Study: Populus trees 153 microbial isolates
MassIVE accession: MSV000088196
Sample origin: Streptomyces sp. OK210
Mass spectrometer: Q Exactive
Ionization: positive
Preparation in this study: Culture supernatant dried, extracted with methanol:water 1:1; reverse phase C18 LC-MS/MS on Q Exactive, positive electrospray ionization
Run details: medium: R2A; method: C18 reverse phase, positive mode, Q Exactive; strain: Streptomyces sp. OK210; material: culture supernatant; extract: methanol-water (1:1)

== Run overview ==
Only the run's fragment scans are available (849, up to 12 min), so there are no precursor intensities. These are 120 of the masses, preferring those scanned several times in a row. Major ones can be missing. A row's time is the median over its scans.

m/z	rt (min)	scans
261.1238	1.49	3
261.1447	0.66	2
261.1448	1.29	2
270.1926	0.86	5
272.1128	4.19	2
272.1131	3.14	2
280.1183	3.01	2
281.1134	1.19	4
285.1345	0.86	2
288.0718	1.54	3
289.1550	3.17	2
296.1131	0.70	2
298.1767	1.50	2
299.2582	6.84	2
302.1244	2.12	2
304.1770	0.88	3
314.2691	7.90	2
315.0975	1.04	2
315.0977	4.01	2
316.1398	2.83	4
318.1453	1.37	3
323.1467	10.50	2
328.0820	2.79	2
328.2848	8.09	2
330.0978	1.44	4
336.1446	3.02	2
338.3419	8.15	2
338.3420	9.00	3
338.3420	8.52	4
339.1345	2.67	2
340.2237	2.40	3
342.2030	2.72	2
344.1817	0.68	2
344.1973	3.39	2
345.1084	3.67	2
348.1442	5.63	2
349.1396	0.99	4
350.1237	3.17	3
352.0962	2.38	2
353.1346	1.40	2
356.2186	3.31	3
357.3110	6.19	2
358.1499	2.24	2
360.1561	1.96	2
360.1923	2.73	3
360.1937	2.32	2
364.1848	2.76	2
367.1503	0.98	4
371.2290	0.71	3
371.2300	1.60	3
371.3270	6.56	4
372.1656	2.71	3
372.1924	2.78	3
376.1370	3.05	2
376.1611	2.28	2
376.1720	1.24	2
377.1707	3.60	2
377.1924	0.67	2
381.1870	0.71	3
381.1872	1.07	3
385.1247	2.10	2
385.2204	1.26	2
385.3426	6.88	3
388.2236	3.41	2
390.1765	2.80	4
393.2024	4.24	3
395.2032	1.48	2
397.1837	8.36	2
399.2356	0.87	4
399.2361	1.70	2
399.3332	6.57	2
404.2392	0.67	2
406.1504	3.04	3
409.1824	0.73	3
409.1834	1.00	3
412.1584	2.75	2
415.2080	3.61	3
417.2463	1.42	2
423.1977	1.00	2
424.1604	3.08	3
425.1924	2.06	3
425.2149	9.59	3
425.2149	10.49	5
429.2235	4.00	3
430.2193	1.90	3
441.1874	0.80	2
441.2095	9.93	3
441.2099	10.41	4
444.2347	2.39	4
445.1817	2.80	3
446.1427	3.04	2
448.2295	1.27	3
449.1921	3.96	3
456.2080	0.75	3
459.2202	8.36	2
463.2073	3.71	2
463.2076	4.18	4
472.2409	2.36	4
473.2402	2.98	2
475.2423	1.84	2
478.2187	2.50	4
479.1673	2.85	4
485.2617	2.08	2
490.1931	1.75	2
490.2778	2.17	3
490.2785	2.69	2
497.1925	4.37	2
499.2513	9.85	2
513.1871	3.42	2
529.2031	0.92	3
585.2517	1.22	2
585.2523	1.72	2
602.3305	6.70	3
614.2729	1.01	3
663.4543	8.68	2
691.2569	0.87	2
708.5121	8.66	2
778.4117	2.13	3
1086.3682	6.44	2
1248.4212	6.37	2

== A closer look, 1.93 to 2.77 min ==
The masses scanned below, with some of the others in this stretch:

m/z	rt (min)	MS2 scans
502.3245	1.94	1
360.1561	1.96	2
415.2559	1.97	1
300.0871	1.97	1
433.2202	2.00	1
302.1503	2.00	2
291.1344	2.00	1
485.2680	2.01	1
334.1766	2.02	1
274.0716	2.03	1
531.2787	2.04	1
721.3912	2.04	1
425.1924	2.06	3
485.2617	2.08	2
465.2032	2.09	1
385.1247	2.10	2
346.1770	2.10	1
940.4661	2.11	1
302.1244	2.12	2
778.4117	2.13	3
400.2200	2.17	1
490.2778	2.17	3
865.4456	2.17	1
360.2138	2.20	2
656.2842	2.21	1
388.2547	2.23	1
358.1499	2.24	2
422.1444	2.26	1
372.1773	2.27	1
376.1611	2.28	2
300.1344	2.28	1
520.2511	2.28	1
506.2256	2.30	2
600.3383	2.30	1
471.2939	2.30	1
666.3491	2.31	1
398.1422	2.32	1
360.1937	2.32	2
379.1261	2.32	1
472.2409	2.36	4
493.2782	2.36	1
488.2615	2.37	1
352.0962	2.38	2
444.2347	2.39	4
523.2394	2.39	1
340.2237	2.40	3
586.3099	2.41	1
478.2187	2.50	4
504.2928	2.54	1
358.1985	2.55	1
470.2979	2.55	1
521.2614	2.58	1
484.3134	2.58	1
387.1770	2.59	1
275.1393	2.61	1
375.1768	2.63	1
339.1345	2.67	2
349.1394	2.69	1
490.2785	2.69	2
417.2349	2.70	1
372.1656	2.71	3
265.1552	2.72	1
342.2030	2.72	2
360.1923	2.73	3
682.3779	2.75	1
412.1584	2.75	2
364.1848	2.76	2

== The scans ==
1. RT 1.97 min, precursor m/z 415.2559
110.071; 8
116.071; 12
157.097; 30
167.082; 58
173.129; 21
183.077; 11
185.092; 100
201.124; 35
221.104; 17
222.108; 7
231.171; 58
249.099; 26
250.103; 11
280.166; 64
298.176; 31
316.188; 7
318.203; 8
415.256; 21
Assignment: Ion C19H35N4O6+, likely [M+H]+ of C19H34N4O6; structure open. This scan alone may not settle the call.
Assigned peaks: m/z 110.071 C5H8N3+ | m/z 116.071 C5H10NO2+ | m/z 157.097 C7H13N2O2+ | m/z 167.082 C8H11N2O2+ | m/z 173.129 C8H17N2O2+ | m/z 183.077 C8H11N2O3+ | m/z 185.092 C8H13N2O3+ | m/z 201.124 C9H17N2O3+ | m/z 221.104 C10H13N4O2+ | m/z 231.171 C11H23N2O3+ | m/z 280.166 C14H22N3O3+ | m/z 298.176 C14H24N3O4+ | m/z 316.188 C14H26N3O5+ loss of C5H9NO | m/z 318.203 C14H28N3O5+ loss of C5H7NO | m/z 415.256 C19H35N4O6+ precursor

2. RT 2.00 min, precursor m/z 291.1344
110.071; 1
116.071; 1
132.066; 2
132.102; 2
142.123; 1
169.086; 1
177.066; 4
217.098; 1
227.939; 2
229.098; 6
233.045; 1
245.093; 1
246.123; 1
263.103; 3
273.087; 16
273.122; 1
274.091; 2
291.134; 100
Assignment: Best ion formula, uncertain: C15H19N2O4+.

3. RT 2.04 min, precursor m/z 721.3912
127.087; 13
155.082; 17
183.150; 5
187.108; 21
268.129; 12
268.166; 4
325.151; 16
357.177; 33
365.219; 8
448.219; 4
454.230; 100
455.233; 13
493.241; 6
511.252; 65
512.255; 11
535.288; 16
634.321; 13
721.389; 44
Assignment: Fragments with one fitting formula: 155.082 C7H11N2O2+, 127.087 C6H11N2O+.

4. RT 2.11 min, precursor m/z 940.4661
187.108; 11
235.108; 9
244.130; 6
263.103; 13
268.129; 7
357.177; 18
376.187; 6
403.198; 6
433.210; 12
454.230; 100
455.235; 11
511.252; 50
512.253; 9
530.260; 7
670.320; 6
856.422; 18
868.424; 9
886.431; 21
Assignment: No confident match or formula.

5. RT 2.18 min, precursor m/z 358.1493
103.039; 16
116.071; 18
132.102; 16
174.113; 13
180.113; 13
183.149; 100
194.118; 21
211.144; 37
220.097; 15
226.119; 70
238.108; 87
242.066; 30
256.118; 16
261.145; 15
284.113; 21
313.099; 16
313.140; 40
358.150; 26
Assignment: Composition C16H24NO8+; not identified further.

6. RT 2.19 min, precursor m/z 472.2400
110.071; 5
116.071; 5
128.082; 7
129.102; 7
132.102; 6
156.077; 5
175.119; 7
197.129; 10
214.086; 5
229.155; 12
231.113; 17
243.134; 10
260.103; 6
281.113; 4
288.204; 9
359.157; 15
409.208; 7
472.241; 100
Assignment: Best ion formula, uncertain: C20H34N5O8+. This scan alone may not settle the call.
Assigned peaks: m/z 110.071 C5H8N3+ | m/z 116.071 C5H10NO2+ | m/z 128.082 C5H10N3O+ | m/z 129.102 C6H13N2O+ | m/z 132.102 C6H14NO2+ | m/z 156.077 C6H10N3O2+ | m/z 175.119 C6H15N4O2+ | m/z 197.129 C10H17N2O2+ | m/z 214.086 C13H12NO2+ | m/z 229.155 C11H21N2O3+ | m/z 231.113 C13H15N2O2+ | m/z 243.134 C11H19N2O4+ | m/z 281.113 C13H17N2O5+ | m/z 288.204 C12H26N5O3+ | m/z 359.157 C14H23N4O7+ | m/z 409.208 C19H29N4O6+ loss of CH5NO2 | m/z 472.241 C20H34N5O8+ precursor

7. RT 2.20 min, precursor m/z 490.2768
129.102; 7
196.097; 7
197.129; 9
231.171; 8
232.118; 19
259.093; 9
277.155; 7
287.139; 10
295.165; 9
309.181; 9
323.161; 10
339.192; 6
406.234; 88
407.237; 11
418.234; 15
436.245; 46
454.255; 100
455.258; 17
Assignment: Best ion formula, uncertain: C22H40N3O9+. This scan alone may not settle the call.
Assigned peaks: m/z 129.102 C6H13N2O+ | m/z 196.097 C10H14NO3+ | m/z 197.129 C10H17N2O2+ | m/z 231.171 C11H23N2O3+ | m/z 232.118 C10H18NO5+ | m/z 259.093 C10H15N2O6+ | m/z 295.165 C15H23N2O4+ | m/z 309.181 C16H25N2O4+ | m/z 339.192 C17H27N2O5+ | m/z 406.234 C21H32N3O5+ | m/z 418.234 C22H32N3O5+ | m/z 436.245 C22H34N3O6+ loss of 3 H2O | m/z 454.255 C22H36N3O7+ loss of 2 H2O

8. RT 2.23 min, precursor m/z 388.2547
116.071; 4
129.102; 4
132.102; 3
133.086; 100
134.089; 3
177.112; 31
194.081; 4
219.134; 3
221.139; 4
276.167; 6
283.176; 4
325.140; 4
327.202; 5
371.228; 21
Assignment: [M+NH4]+ of C16H34O9, probably Octaethylene glycol, OCCOCCOCCOCCOCCOCCOCCOCCO.
Assigned peaks: m/z 133.086 C6H13O3+ | m/z 177.112 C8H17O4+ | m/z 194.081 C10H12NO3+ | m/z 283.176 C12H27O7+ | m/z 327.202 C14H31O8+ loss of C2H7NO | m/z 371.228 C16H35O9+ loss of NH3
Structure candidates for C16H34O9 [M+NH4]+, most likely first: Octaethylene glycol, OCCOCCOCCOCCOCCOCCOCCOCCO: 0.88 | something else: 0.12

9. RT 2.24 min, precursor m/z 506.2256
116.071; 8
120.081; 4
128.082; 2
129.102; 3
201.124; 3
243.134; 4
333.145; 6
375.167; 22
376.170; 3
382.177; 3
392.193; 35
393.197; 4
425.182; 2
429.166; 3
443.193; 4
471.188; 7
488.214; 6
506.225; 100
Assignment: Best ion formula, uncertain: C23H32N5O8+.
Assigned peaks: m/z 116.071 C5H10NO2+ | m/z 128.082 C5H10N3O+ | m/z 129.102 C6H13N2O+ | m/z 201.124 C9H17N2O3+ | m/z 243.134 C11H19N2O4+ | m/z 333.145 C17H21N2O5+ | m/z 375.167 C18H23N4O5+ | m/z 382.177 C21H24N3O4+ | m/z 392.193 C18H26N5O5+ | m/z 425.182 C22H25N4O5+ | m/z 429.166 C22H25N2O7+ loss of CH7N3O | m/z 443.193 C22H27N4O6+ loss of CH5NO2 | m/z 471.188 C23H27N4O7+ loss of H2O + NH3 | m/z 488.214 C23H30N5O7+ loss of H2O | m/z 506.225 C23H32N5O8+ precursor

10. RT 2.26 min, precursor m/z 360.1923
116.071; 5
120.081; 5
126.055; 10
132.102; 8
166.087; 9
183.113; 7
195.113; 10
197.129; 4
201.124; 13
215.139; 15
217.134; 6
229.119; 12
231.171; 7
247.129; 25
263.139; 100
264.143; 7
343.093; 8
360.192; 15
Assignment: [M+H]+ of C19H25N3O4; a weak lead is Pro-Pro-Phe, O=C(O)C(Cc1ccccc1)NC(=O)C1CCCN1C(=O)C1CCCN1 or something close to it. Likely class: Polypeptides.
Assigned peaks: m/z 116.071 C5H10NO2+ | m/z 126.055 C6H8NO2+ | m/z 132.102 C6H14NO2+ | m/z 166.087 C9H12NO2+ | m/z 183.113 C9H15N2O2+ | m/z 195.113 C10H15N2O2+ | m/z 197.129 C10H17N2O2+ | m/z 201.124 C9H17N2O3+ | m/z 215.139 C10H19N2O3+ | m/z 217.134 C13H17N2O+ | m/z 229.119 C10H17N2O4+ | m/z 263.139 C14H19N2O3+ loss of C5H7NO | m/z 360.192 C19H26N3O4+ precursor

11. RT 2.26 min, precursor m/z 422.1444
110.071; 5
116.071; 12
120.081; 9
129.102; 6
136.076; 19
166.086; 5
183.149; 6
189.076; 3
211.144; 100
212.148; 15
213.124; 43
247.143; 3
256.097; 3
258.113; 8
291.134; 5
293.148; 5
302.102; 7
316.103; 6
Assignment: Best ion formula, uncertain: C20H24NO9+. Another ion of the same compound would help confirm this. Some main peaks are unassigned, so the spectrum may be mixed.

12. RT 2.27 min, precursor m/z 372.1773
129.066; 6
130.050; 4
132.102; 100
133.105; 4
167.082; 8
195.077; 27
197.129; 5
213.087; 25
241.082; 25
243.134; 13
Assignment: Ion C16H26N3O7+, likely [M+H]+ of C16H25N3O7; structure open.
Assigned peaks: m/z 129.066 C5H9N2O2+ | m/z 130.050 C5H8NO3+ | m/z 132.102 C6H14NO2+ | m/z 167.082 C8H11N2O2+ | m/z 195.077 C9H11N2O3+ | m/z 197.129 C10H17N2O2+ | m/z 213.087 C9H13N2O4+ | m/z 241.082 C10H13N2O5+ | m/z 243.134 C11H19N2O4+
Structure candidates, most likely first: Glu-Glu-Ile, CCC(C)C(NC(=O)C(CCC(=O)O)NC(=O)C(N)CCC(=O)O)C(=O)O as [M+H-H2O]+: 0.05 | Glu-Glu-Leu, CC(C)CC(NC(=O)C(CCC(=O)O)NC(=O)C(N)CCC(=O)O)C(=O)O as [M+H-H2O]+: 0.04 | CCC(C)C(NC(=O)C(CCC(=O)O)NC(=O)C1CCC(=O)N1)C(=O)O as [M+H]+ (in silico): 0.04 | something else: 0.87

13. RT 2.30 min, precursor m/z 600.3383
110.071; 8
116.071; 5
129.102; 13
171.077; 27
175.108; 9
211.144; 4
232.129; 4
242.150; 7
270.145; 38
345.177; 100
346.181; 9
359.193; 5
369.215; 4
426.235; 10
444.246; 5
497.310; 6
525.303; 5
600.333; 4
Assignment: Ion C26H46N7O9+, likely [M+H]+ of C26H45N7O9; structure open.
Assigned peaks: m/z 110.071 C5H8N3+ | m/z 116.071 C5H10NO2+ | m/z 129.102 C6H13N2O+ | m/z 171.077 C7H11N2O3+ | m/z 175.108 C7H15N2O3+ | m/z 211.144 C11H19N2O2+ | m/z 232.129 C9H18N3O4+ | m/z 242.150 C11H20N3O3+ | m/z 270.145 C12H20N3O4+ | m/z 345.177 C14H25N4O6+ | m/z 359.193 C15H27N4O6+ | m/z 369.215 C17H29N4O5+ | m/z 426.235 C19H32N5O6+ | m/z 444.246 C19H34N5O7+ | m/z 525.303 C24H41N6O7+ loss of C2H5NO2 | m/z 600.333 C26H46N7O9+ precursor

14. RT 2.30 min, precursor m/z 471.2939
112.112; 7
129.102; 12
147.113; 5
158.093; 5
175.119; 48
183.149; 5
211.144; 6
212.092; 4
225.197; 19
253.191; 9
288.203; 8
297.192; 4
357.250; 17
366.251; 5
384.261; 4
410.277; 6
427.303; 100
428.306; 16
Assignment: Mass differences fit CO2 to 427.303. Fragments with one fitting formula: 158.093 C6H12N3O2+, 147.113 C6H15N2O2+, 129.102 C6H13N2O+, 112.112 C7H14N+.

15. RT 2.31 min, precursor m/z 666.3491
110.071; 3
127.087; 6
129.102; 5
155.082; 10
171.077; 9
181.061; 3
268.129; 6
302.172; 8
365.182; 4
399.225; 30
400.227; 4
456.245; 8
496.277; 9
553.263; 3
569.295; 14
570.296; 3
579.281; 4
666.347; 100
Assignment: Fragments with one fitting formula: 171.077 C7H11N2O3+, 155.082 C7H11N2O2+, 129.102 C6H13N2O+, 127.087 C6H11N2O+, 110.071 C5H8N3+.

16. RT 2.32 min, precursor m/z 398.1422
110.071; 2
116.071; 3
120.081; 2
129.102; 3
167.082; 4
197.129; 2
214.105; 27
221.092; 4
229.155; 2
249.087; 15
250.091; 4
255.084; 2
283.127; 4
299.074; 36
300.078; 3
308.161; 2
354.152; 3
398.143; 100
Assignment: Best ion formula, uncertain: C16H25NNaO9+. This scan alone may not settle the call.
Assigned peaks: m/z 116.071 C5H10NO2+ | m/z 214.105 C8H17NNaO4+ | m/z 255.084 C10H16NaO6+ | m/z 299.074 C11H16NaO8+ loss of C5H9NO | m/z 354.152 C15H25NNaO7+ loss of CO2 | m/z 398.143 C16H25NNaO9+ precursor

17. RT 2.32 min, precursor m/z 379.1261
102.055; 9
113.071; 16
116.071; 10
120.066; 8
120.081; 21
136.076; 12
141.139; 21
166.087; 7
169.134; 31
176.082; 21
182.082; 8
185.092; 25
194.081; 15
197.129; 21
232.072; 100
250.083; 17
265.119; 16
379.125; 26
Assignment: Mass differences fit C5H7NO3 to 250.083. Fragments with one fitting formula: 169.134 C9H17N2O+, 141.139 C8H17N2+, 136.076 C8H10NO+, 116.071 C5H10NO2+, 113.071 C5H9N2O+, 102.055 C4H8NO2+.

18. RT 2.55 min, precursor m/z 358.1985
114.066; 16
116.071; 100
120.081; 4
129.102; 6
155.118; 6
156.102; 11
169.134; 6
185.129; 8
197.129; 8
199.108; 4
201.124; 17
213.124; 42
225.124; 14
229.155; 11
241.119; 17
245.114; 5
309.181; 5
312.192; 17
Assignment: Ion C16H28N3O6+, likely [M+H]+ of C16H27N3O6; structure open.
Assigned peaks: m/z 114.066 C4H8N3O+ | m/z 116.071 C5H10NO2+ | m/z 129.102 C6H13N2O+ | m/z 155.118 C8H15N2O+ | m/z 156.102 C8H14NO2+ | m/z 169.134 C9H17N2O+ | m/z 185.129 C9H17N2O2+ | m/z 197.129 C10H17N2O2+ | m/z 199.108 C9H15N2O3+ | m/z 201.124 C9H17N2O3+ | m/z 213.124 C10H17N2O3+ | m/z 225.124 C11H17N2O3+ | m/z 229.155 C11H21N2O3+ | m/z 241.119 C11H17N2O4+ | m/z 245.114 C10H17N2O5+ | m/z 312.192 C15H26N3O4+ loss of CH2O2

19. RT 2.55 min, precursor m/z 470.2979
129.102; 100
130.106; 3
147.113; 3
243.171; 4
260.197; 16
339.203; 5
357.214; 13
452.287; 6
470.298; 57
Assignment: Composition C22H40N5O6+; not identified further.
Assigned peaks: m/z 129.102 C6H13N2O+ | m/z 260.197 C12H26N3O3+ | m/z 339.203 C16H27N4O4+ | m/z 357.214 C16H29N4O5+ | m/z 452.287 C22H38N5O5+ loss of H2O | m/z 470.298 C22H40N5O6+ precursor

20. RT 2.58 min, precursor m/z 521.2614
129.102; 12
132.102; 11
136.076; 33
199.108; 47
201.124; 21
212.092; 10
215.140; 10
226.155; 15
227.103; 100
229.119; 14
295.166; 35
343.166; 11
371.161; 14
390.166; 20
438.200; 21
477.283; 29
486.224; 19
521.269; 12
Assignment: Ion C25H37N4O8+, likely [M+H]+ of C25H36N4O8; structure open.
Assigned peaks: m/z 129.102 C6H13N2O+ | m/z 132.102 C6H14NO2+ | m/z 136.076 C8H10NO+ | m/z 199.108 C9H15N2O3+ | m/z 201.124 C9H17N2O3+ | m/z 212.092 C10H14NO4+ | m/z 215.140 C10H19N2O3+ | m/z 226.155 C11H20N3O2+ | m/z 227.103 C10H15N2O4+ | m/z 229.119 C10H17N2O4+ | m/z 295.166 C15H23N2O4+ | m/z 343.166 C19H23N2O4+ | m/z 371.161 C20H23N2O5+ | m/z 390.166 C19H24N3O6+ | m/z 438.200 C21H30N2O8+• | m/z 486.224 C25H32N3O7+ loss of H2O + NH3

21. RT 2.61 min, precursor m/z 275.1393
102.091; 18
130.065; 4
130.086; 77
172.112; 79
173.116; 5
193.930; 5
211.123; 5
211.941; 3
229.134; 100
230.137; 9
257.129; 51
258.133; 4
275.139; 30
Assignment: Composition C15H19N2O3+; not identified further.
Assigned peaks: m/z 102.091 C5H12NO+ | m/z 130.086 C6H12NO2+ | m/z 172.112 C12H14N+ | m/z 211.123 C14H15N2+ loss of CH2O2 + H2O | m/z 229.134 C14H17N2O+ loss of CH2O2 | m/z 257.129 C15H17N2O2+ loss of H2O | m/z 275.139 C15H19N2O3+ precursor

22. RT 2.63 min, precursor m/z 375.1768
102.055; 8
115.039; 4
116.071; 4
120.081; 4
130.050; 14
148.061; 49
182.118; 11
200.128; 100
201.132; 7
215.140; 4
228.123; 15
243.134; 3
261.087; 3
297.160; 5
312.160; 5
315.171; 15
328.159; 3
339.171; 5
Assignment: Ion C16H27N2O8+, likely [M+H]+ of C16H26N2O8; structure open.
Assigned peaks: m/z 102.055 C4H8NO2+ | m/z 130.050 C5H8NO3+ | m/z 148.061 C5H10NO4+ | m/z 182.118 C10H16NO2+ | m/z 200.128 C10H18NO3+ | m/z 215.140 C10H19N2O3+ | m/z 228.123 C11H18NO4+

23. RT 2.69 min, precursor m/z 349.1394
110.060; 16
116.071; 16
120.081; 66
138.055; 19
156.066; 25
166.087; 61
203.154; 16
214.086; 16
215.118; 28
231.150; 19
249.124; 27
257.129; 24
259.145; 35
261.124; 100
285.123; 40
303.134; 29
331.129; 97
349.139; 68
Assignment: Ion C17H21N2O6+, likely [M+H]+ of C17H20N2O6; structure open.
Assigned peaks: m/z 110.060 C6H8NO+ | m/z 116.071 C5H10NO2+ | m/z 138.055 C7H8NO2+ | m/z 156.066 C7H10NO3+ | m/z 166.087 C9H12NO2+ | m/z 203.154 C13H19N2+ | m/z 214.086 C13H12NO2+ | m/z 215.118 C13H15N2O+ | m/z 231.150 C14H19N2O+ | m/z 249.124 C13H17N2O3+ | m/z 257.129 C15H17N2O2+ loss of C2H4O4 | m/z 259.145 C15H19N2O2+ loss of C2H2O4 | m/z 261.124 C14H17N2O3+ loss of C3H4O3 | m/z 285.123 C16H17N2O3+ loss of CH2O2 + H2O | m/z 303.134 C16H19N2O4+ loss of CH2O2 | m/z 331.129 C17H19N2O5+ loss of H2O | m/z 349.139 C17H21N2O6+ precursor

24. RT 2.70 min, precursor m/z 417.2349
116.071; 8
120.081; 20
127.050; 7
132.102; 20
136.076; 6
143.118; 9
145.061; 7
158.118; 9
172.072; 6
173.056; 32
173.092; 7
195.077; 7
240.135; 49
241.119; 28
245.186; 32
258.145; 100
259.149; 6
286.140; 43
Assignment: Ion C18H33N4O7+, likely [M+H]+ of C18H32N4O7; structure open. Likely class: Polypeptides.
Assigned peaks: m/z 116.071 C5H10NO2+ | m/z 127.050 C5H7N2O2+ | m/z 132.102 C6H14NO2+ | m/z 136.076 C8H10NO+ | m/z 143.118 C7H15N2O+ | m/z 145.061 C5H9N2O3+ | m/z 158.118 C8H16NO2+ | m/z 172.072 C6H10N3O3+ | m/z 173.056 C6H9N2O4+ | m/z 173.092 C7H13N2O3+ | m/z 195.077 C9H11N2O3+ | m/z 240.135 C11H18N3O3+ | m/z 241.119 C11H17N2O4+ | m/z 245.186 C12H25N2O3+ | m/z 258.145 C11H20N3O4+ | m/z 286.140 C12H20N3O5+

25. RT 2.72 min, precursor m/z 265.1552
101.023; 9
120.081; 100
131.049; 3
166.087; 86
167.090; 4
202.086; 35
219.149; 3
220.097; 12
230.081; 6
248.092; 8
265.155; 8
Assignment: Composition C14H21N2O3+; not identified further. Likely class: Carboxylic acids and derivatives. Possibly formed in the source.
Assigned peaks: m/z 101.023 C4H5O3+ | m/z 166.087 C9H12NO2+ loss of C5H9NO | m/z 202.086 C12H12NO2+ | m/z 220.097 C12H14NO3+ loss of C2H7N | m/z 265.155 C14H21N2O3+ precursor

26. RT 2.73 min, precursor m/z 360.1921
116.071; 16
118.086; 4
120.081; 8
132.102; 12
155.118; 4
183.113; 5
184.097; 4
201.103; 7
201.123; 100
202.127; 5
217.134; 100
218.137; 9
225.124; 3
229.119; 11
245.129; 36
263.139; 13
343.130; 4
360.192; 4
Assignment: Ion C19H26N3O4+, likely [M+H]+ of C19H25N3O4; structure open.
Assigned peaks: m/z 116.071 C5H10NO2+ | m/z 118.086 C5H12NO2+ | m/z 132.102 C6H14NO2+ | m/z 183.113 C9H15N2O2+ | m/z 201.103 C12H13N2O+ | m/z 201.123 C9H17N2O3+ | m/z 217.134 C13H17N2O+ | m/z 229.119 C10H17N2O4+ | m/z 245.129 C14H17N2O2+ | m/z 263.139 C14H19N2O3+ loss of C5H7NO | m/z 360.192 C19H26N3O4+ precursor
Structure candidates for C19H25N3O4 [M+H]+, most likely first: Pro-Phe-Pro, O=C(NC(Cc1ccccc1)C(=O)N1CCCC1C(=O)O)C1CCCN1: 0.46 | Phe-Pro-Pro, NC(Cc1ccccc1)C(=O)N1CCCC1C(=O)N1CCCC1C(=O)O: 0.19 | something else: 0.35

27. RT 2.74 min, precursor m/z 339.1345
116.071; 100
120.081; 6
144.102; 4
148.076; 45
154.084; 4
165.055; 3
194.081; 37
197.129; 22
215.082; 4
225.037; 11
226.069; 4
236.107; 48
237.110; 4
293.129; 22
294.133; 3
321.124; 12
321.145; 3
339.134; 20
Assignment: Ion C19H19N2O4+, likely [M+H]+ of C19H18N2O4; structure open.
Assigned peaks: m/z 116.071 C5H10NO2+ | m/z 148.076 C9H10NO+ | m/z 194.081 C10H12NO3+ | m/z 236.107 C16H14NO+ | m/z 293.129 C18H17N2O2+ loss of CH2O2 | m/z 321.124 C19H17N2O3+ loss of H2O | m/z 339.134 C19H19N2O4+ precursor
Structure candidates for C19H18N2O4 [M+H]+, most likely first: O=C(CNC(Cc1ccc(O)cc1)C(=O)O)c1c[nH]c2ccccc12 (in silico): 0.11 | something else: 0.89

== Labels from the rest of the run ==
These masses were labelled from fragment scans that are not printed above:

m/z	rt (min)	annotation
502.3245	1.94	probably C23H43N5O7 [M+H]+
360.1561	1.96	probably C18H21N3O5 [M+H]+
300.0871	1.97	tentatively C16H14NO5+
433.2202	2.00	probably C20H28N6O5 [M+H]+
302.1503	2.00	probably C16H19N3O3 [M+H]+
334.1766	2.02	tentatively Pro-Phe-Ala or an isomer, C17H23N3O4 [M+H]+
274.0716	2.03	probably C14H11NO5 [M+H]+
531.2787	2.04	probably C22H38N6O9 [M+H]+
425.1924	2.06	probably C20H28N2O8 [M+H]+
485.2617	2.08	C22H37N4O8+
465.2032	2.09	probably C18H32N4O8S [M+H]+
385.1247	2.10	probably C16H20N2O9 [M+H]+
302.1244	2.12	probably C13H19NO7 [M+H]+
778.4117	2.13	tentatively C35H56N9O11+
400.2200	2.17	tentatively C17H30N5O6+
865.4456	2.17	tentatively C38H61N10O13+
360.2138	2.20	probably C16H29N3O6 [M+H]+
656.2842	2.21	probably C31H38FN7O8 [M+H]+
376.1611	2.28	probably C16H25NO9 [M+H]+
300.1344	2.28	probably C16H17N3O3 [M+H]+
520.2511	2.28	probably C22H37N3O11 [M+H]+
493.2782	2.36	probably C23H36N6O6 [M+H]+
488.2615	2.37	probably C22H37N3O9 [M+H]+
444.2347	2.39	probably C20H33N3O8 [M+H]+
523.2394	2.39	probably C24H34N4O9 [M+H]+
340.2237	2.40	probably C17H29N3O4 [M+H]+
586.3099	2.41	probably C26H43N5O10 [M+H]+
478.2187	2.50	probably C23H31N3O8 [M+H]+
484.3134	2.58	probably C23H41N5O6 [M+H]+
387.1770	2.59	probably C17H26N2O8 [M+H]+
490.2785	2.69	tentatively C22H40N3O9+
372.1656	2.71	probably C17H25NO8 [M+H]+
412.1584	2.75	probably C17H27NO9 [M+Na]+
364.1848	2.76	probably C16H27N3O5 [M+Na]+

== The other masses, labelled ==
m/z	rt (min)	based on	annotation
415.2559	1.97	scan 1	probably C19H34N4O6 [M+H]+
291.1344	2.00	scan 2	tentatively C15H19N2O4+
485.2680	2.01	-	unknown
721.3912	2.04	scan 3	unknown
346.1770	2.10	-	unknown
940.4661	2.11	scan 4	unknown
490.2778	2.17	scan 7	tentatively C22H40N3O9+
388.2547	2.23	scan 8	likely Octaethylene glycol, C16H34O9 [M+NH4]+, usually a lab contaminant
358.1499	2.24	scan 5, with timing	probably [M+H-H2O]+ of the molecule that gives 376.1611 (C16H25NO9)
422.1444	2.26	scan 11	tentatively C20H24NO9+ (the spectrum may be mixed)
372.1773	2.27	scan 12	probably C16H25N3O7 [M+H]+
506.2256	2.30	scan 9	tentatively C23H32N5O8+
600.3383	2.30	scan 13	probably C26H45N7O9 [M+H]+
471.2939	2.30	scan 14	unknown
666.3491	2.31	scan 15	unknown
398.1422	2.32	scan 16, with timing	probably [M+Na]+ of the molecule that gives 376.1611 (C16H25NO9)
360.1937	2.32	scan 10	tentatively Pro-Pro-Phe or an isomer, C19H25N3O4 [M+H]+
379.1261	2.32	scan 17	unknown
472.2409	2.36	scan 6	tentatively C20H34N5O8+
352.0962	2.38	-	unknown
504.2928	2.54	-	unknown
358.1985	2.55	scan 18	probably C16H27N3O6 [M+H]+
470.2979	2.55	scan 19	C22H40N5O6+
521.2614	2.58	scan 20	probably C25H36N4O8 [M+H]+
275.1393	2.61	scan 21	C15H19N2O3+
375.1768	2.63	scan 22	probably C16H26N2O8 [M+H]+
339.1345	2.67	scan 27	probably C19H18N2O4 [M+H]+
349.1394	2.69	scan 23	probably C17H20N2O6 [M+H]+
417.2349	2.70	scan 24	probably C18H32N4O7 [M+H]+
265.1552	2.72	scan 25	C14H21N2O3+
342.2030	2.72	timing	probably [M+H]+ of the molecule that gives 364.1848 (C16H27N3O5)
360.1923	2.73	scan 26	probably C19H25N3O4 [M+H]+
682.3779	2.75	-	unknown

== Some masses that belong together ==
- At 2.28 min, 3 masses probably come from one molecule, C16H25NO9: 376.1611 [M+H]+, 398.1422 [M+Na]+ and 358.1499 [M+H-H2O]+.
- At 2.76 min, 2 masses probably come from one molecule, C16H27N3O5: 364.1848 [M+Na]+ and 342.2030 [M+H]+.